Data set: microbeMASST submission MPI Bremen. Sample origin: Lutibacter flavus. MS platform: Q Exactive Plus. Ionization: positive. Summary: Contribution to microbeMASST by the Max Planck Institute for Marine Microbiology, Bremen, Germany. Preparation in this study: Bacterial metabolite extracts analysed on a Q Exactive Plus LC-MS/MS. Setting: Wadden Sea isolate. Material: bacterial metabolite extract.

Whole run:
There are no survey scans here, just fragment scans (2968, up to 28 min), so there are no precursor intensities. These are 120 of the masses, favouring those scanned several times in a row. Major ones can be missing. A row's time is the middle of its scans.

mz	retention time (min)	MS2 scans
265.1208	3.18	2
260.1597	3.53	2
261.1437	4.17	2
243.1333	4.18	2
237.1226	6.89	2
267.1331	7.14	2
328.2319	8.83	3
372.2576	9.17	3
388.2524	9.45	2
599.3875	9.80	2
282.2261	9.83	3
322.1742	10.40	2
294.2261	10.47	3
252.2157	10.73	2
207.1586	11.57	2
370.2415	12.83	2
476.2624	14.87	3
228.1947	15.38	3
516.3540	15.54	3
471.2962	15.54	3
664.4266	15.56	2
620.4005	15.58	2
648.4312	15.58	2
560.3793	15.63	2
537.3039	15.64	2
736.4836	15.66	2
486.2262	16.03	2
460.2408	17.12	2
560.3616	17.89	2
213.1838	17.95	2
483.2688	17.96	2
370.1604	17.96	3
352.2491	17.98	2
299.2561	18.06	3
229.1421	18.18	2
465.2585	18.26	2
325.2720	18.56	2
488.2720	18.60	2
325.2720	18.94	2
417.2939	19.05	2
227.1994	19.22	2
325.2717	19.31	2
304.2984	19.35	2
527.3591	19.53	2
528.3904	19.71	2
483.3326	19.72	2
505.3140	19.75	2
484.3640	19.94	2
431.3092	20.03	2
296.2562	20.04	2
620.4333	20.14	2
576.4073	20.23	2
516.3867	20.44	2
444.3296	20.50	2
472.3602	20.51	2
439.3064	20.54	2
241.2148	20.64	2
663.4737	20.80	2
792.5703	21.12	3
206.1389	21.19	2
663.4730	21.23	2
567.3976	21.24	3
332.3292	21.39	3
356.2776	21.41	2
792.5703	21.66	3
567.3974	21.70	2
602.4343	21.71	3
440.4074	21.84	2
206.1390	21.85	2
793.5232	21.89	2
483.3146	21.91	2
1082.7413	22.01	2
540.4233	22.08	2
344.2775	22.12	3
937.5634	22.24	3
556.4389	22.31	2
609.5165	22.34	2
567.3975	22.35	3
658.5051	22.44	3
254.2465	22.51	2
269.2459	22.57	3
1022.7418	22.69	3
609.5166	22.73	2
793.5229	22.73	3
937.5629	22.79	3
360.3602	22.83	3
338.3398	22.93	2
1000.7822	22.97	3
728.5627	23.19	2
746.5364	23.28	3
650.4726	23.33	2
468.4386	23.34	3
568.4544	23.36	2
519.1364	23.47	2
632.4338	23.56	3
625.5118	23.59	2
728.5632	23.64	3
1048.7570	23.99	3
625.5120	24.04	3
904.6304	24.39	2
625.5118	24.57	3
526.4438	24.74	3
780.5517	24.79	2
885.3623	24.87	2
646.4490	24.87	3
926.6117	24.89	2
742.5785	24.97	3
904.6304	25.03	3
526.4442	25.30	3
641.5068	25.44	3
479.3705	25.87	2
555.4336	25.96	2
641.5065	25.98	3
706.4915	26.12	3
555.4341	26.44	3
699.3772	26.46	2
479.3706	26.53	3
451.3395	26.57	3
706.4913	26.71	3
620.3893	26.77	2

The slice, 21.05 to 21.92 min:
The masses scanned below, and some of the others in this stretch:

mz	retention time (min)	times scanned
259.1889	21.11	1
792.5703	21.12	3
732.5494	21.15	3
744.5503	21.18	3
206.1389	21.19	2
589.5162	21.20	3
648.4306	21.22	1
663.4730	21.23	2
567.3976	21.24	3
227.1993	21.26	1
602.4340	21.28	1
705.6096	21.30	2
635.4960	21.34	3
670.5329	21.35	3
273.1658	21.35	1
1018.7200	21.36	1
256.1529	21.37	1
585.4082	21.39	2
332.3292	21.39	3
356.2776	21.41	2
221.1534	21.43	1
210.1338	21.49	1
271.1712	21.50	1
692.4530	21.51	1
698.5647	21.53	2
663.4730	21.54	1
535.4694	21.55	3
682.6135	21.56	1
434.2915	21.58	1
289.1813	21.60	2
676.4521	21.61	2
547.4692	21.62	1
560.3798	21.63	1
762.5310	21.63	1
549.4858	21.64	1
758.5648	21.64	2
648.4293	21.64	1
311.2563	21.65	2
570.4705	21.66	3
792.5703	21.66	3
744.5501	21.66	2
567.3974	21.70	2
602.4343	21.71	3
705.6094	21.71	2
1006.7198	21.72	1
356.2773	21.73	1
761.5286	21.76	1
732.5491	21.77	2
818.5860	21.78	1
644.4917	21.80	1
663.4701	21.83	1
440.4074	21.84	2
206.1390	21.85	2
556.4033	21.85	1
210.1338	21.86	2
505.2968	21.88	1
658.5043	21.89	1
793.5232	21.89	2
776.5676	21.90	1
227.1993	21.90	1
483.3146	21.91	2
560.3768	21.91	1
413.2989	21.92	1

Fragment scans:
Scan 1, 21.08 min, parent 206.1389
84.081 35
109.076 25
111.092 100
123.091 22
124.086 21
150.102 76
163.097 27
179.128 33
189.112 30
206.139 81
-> The ion is C10H16N5+.

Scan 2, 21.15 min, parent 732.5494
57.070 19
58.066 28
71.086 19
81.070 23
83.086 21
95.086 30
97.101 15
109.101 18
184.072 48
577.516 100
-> Assigned ions: 577.516 C37H69O4+, 184.072 C5H15NO4P+, 95.086 C7H11+, 58.066 C3H8N+. Ion C40H79NO8P+, likely [M+H]+ of C40H78NO8P; structure open. Class: Glycerophospholipids.
Structure candidates for C40H78NO8P [M+H]+, most likely first:
PE-NMe(18:0/16:1(9Z)), CCCCCCC=CCCCCCCCC(=O)OC(COC(=O)CCCCCCCCCCCCCCCCC)COP(=O)(O)OCCNC (0.19)
PE-NMe(16:1(9Z)/18:0), CCCCCCC=CCCCCCCCC(=O)OCC(COP(=O)(O)OCCNC)OC(=O)CCCCCCCCCCCCCCCCC (0.16)
none of these (0.65)

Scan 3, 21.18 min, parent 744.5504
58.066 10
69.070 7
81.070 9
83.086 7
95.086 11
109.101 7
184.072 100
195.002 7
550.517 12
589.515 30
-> The ion is C41H79NO8P+. Class: Glycerophospholipids.

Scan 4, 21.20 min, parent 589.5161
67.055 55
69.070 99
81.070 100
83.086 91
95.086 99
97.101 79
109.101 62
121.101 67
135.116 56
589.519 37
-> Fragments: 95.086 C7H11+, 83.086 C6H11+, 81.070 C6H9+, 69.070 C5H9+. The ion is C38H69O4+. Class: Glycerolipids.

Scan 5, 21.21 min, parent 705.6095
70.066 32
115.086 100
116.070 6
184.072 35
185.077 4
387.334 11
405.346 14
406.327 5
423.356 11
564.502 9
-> Small ions: 116.070 C5H10NO2+, 115.086 C5H11N2O+, 70.066 C4H8N+.

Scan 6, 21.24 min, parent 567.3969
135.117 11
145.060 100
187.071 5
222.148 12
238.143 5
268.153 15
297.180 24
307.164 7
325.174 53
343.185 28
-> Tentative composition C31H55N2O7+.

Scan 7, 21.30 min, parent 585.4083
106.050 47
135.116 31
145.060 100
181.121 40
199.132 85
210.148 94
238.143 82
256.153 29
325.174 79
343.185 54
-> Ion C31H57N2O8+, likely [M+H]+ of C31H56N2O8; structure open. Class: Carboxylic acids and derivatives.

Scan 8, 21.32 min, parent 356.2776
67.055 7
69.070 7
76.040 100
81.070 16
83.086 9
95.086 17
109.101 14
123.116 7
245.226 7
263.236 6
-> Fragments: 245.226 C18H29+, 109.101 C8H13+, 95.086 C7H11+, 83.086 C6H11+, 81.070 C6H9+, 76.040 C2H6NO2+. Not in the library, but it fragments like 3-hydroxyhexadecanoyl glycine (CCCCCCCCCCCCCC(O)CC(=O)NCC(=O)O) offset by +26.0157 = +C2H2. So [M+H]+ of C20H37NO4. Likely change: C2H2 more (two carbons and a double bond). The link is tentative.

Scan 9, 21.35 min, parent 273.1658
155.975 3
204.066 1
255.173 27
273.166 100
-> The ion is C12H26NaO5+. Another ion of the same compound would help confirm this.

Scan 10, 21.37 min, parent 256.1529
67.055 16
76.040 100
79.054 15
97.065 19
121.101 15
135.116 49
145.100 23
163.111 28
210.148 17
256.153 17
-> Assigned ions: 210.148 C12H20NO2+, 163.111 C11H15O+, 145.100 C11H13+, 135.116 C10H15+, 97.065 C6H9O+, 76.040 C2H6NO2+. The ion is C13H22NO4+. Class: Carboxylic acids and derivatives.

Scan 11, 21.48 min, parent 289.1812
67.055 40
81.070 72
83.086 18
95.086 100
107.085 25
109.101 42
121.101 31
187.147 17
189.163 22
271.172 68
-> Peaks explained: 271.172 C15H27O2S+, 121.101 C9H13+, 109.101 C8H13+, 95.086 C7H11+, 81.070 C6H9+, 67.055 C5H7+. Tentative composition C15H29O3S+.

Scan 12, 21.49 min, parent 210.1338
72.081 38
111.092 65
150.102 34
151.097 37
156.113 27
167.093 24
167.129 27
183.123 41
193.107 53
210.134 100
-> Fragments: 193.107 C9H13N4O+, 183.123 C8H15N4O+, 111.092 C6H11N2+, 72.081 C4H10N+. The ion is C9H16N5O+.

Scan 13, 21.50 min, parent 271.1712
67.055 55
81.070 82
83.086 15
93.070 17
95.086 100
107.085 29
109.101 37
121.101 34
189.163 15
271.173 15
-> Tentative composition C15H27O2S+.

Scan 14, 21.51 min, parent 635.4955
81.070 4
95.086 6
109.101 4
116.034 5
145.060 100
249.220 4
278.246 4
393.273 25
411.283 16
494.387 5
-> Tentative composition C37H67N2O6+.
Structure candidates for C37H68N2O7 [M+H-H2O]+, most likely first:
CC(C)CCCCCCCC=CCCC(=O)OC(CCCCCCCCCCCC(C)C)CC(=O)NCC(=O)NC(CO)C(=O)O (0.25)
CCCCCCCC=CC(CCCCCCC(=O)NCC(=O)NC(CO)C(=O)O)OC(=O)CCCCCCCCCCCCCC (0.07)
none of these (0.68)

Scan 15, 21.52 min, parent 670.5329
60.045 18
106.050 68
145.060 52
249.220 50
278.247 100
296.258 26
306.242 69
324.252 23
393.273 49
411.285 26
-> Fragment formulas: 306.242 C19H32NO2+, 278.247 C18H32NO+, 145.060 C5H9N2O3+, 106.050 C3H8NO3+. Ion C37H72N3O7+, likely [M+NH4]+ of C37H68N2O7; structure open. Class: Carboxylic acids and derivatives.

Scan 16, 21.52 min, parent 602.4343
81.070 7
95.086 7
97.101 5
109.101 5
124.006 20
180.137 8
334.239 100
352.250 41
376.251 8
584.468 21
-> Small ions: 109.101 C8H13+, 97.101 C7H13+, 95.086 C7H11+, 81.070 C6H9+.

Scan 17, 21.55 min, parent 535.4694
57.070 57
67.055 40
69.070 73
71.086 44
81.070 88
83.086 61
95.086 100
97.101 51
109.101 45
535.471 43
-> Fragments: 97.101 C7H13+, 95.086 C7H11+, 83.086 C6H11+, 81.070 C6H9+, 69.070 C5H9+, 57.070 C4H9+. The ion is C34H63O4+. Class: Glycerolipids.

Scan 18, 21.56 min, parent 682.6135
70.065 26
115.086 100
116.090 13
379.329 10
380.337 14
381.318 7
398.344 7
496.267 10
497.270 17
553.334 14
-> Tentatively 5-amino-2-(9-tridecanoyloxytricosanoylamino)pentanoic acid, CCCCCCCCCCCCCCC(CCCCCCCC(=O)NC(CCCN)C(=O)O)OC(=O)CCCCCCCCCCCC or a related isomer (C41H80N2O5, [M+H]+). Class: Carboxylic acids and derivatives. What was isolated is the M+1 isotope of that ion.

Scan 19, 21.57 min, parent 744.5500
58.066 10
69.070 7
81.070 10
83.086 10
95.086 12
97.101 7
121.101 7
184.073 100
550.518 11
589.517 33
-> The ion is C41H79NO8P+. Class: Glycerophospholipids.

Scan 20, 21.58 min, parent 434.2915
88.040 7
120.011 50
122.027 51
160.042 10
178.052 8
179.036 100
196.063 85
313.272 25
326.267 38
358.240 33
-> Ion C22H44NO5S+, likely [M+H]+ of C22H43NO5S; structure open. Class: Carboxylic acids and derivatives.
Structure candidates for C22H43NO5S [M+H]+, most likely first:
CCCCCCCCCCCCCCCC(=O)NC(CSCC(O)CO)C(=O)O (0.50)
CCCCCCCCCCCCCCCC(=O)NC(CSC(CO)CO)C(=O)O (0.09)
none of these (0.41)

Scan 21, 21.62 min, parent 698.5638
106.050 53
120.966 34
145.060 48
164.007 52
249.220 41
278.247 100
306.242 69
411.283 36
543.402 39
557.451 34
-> Small ions: 145.060 C5H9N2O3+, 106.050 C3H8NO3+.

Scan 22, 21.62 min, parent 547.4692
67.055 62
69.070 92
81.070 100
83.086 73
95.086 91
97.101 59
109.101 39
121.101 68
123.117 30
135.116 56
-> The ion is C35H63O4+. Class: Glycerolipids.

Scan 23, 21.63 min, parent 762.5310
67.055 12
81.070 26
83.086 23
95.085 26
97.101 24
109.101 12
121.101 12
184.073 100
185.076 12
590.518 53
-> Small ions: 109.101 C8H13+, 97.101 C7H13+, 95.085 C7H11+, 83.086 C6H11+, 81.070 C6H9+.

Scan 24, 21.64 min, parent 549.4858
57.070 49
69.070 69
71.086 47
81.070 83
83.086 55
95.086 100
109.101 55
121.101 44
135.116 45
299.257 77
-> Ion C35H65O4+, likely [M+H-H2O]+ of C35H66O5; structure open. Class: Glycerolipids.

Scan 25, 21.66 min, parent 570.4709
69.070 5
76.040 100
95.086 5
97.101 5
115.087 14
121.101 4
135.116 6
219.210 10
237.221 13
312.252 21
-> Ion C33H64NO6+, likely [M+H]+ of C33H63NO6; structure open. Class: Carboxylic acids and derivatives.

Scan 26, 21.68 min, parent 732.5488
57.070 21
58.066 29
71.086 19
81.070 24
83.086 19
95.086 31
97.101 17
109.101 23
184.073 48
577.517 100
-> Fragments: 577.517 C37H69O4+, 184.073 C5H15NO4P+, 109.101 C8H13+, 95.086 C7H11+, 81.070 C6H9+, 58.066 C3H8N+. Ion C40H79NO8P+, likely [M+H]+ of C40H78NO8P; structure open. Class: Glycerophospholipids.
Structure candidates for C40H78NO8P [M+H]+, most likely first:
PE-NMe(18:0/16:1(9Z)), CCCCCCC=CCCCCCCCC(=O)OC(COC(=O)CCCCCCCCCCCCCCCCC)COP(=O)(O)OCCNC (0.19)
PE-NMe(16:1(9Z)/18:0), CCCCCCC=CCCCCCCCC(=O)OCC(COP(=O)(O)OCCNC)OC(=O)CCCCCCCCCCCCCCCCC (0.16)
none of these (0.65)

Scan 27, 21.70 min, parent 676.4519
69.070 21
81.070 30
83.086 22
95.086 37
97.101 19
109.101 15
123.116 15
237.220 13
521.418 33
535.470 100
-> Small ions: 97.101 C7H13+, 95.086 C7H11+, 83.086 C6H11+, 81.070 C6H9+, 69.070 C5H9+. Ranked ion formulas (unconfirmed): C35H67NO9P+ 0.50.

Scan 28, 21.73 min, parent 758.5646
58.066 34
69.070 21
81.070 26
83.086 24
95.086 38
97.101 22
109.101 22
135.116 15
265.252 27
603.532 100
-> Assigned ions: 603.532 C39H71O4+, 265.252 C18H33O+, 95.086 C7H11+, 58.066 C3H8N+. Ion C42H81NO8P+, likely [M+H]+ of C42H80NO8P; structure open. Class: Glycerophospholipids.

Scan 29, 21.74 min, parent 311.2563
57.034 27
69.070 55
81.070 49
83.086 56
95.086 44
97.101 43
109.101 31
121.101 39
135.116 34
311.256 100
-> The ion is C19H35O3+. Class: Glycerolipids. Possibly formed in the source.

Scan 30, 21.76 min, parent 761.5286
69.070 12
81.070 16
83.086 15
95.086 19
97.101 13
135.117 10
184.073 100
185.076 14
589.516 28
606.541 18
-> Small ions: 97.101 C7H13+, 95.086 C7H11+, 83.086 C6H11+, 81.070 C6H9+, 69.070 C5H9+.

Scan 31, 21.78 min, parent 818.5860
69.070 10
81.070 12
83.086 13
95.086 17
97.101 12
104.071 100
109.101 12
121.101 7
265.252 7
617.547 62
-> Small ions: 109.101 C8H13+, 104.071 C4H10NO2+, 95.086 C7H11+, 83.086 C6H11+, 81.070 C6H9+.

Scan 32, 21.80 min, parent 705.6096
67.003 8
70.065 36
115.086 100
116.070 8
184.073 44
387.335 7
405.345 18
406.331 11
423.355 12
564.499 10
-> Small ions: 116.070 C5H10NO2+, 115.086 C5H11N2O+, 70.065 C4H8N+.

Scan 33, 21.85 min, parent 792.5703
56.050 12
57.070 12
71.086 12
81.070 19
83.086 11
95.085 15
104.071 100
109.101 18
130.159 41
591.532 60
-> Peaks explained: 591.532 C38H71O4+, 130.159 C8H20N+, 109.101 C8H13+, 104.071 C4H10NO2+, 95.085 C7H11+, 81.070 C6H9+. Tentative composition C42H83NO10P+.

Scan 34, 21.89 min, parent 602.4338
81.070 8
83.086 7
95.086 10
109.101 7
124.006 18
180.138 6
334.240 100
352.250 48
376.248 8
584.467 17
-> Small ions: 109.101 C8H13+, 95.086 C7H11+, 83.086 C6H11+, 81.070 C6H9+.

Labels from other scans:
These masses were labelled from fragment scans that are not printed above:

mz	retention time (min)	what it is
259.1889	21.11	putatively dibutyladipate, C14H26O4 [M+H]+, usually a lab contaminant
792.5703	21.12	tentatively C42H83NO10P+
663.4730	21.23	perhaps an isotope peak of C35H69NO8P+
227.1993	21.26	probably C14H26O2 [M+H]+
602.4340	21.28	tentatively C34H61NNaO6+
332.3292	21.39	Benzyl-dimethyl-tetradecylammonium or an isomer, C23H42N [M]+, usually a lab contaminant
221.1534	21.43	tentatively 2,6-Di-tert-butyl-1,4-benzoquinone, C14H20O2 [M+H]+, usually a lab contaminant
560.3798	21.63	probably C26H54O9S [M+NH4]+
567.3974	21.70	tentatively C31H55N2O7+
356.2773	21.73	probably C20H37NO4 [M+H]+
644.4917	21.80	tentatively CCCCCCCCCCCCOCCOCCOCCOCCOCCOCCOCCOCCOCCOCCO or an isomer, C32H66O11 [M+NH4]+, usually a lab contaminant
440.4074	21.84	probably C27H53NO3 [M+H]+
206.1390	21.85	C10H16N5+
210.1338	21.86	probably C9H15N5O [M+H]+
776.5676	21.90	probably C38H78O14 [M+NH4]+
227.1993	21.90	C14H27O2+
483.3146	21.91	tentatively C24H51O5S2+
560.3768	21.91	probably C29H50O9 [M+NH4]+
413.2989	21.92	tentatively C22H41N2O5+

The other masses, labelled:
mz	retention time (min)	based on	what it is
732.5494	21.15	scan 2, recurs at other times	probably C40H78NO8P [M+H]+ (perhaps background, or a peak's tail)
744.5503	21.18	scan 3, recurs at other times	C41H79NO8P+ (perhaps background, or a peak's tail)
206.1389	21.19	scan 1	C10H16N5+
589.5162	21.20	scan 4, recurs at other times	C38H69O4+ (perhaps background, or a peak's tail)
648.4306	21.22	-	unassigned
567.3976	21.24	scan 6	tentatively C31H55N2O7+
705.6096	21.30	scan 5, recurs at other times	unassigned (perhaps background, or a peak's tail)
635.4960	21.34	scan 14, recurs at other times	tentatively C37H67N2O6+ (perhaps background, or a peak's tail)
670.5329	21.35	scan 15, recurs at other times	probably C37H68N2O7 [M+NH4]+ (perhaps background, or a peak's tail)
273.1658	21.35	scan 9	probably C12H26NaO5+
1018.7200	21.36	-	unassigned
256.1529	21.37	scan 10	C13H22NO4+
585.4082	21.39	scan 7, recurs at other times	probably C31H56N2O8 [M+H]+ (perhaps background, or a peak's tail)
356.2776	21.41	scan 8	probably C20H37NO4 [M+H]+, in a PEG-type series, so probably a contaminant
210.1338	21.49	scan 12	C9H16N5O+
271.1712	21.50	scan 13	tentatively C15H27O2S+
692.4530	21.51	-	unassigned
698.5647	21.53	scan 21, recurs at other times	unassigned (perhaps background, or a peak's tail)
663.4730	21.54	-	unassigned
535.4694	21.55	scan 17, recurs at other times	C34H63O4+ (perhaps background, or a peak's tail)
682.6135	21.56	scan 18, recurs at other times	perhaps an isotope peak of C41H81N2O5+ (perhaps background, or a peak's tail)
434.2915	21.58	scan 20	probably C22H43NO5S [M+H]+
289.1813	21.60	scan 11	tentatively C15H29O3S+
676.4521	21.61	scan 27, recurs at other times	unassigned (perhaps background, or a peak's tail)
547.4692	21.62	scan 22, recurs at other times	C35H63O4+ (perhaps background, or a peak's tail)
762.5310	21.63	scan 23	unassigned
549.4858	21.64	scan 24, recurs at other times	probably C35H66O5 [M+H-H2O]+ (perhaps background, or a peak's tail)
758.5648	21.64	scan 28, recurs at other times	probably C42H80NO8P [M+H]+ (perhaps background, or a peak's tail)
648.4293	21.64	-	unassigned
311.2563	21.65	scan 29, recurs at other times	C19H35O3+ (perhaps background, or a peak's tail)
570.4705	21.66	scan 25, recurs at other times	probably C33H63NO6 [M+H]+ (perhaps background, or a peak's tail)
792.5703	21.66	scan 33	tentatively C42H83NO10P+
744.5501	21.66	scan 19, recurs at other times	C41H79NO8P+ (perhaps background, or a peak's tail)
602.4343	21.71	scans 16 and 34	unassigned
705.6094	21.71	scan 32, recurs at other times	unassigned (perhaps background, or a peak's tail)
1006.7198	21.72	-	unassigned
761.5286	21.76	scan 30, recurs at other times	unassigned (perhaps background, or a peak's tail)
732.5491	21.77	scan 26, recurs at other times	probably C40H78NO8P [M+H]+ (perhaps background, or a peak's tail)
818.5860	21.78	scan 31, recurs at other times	unassigned (perhaps background, or a peak's tail)
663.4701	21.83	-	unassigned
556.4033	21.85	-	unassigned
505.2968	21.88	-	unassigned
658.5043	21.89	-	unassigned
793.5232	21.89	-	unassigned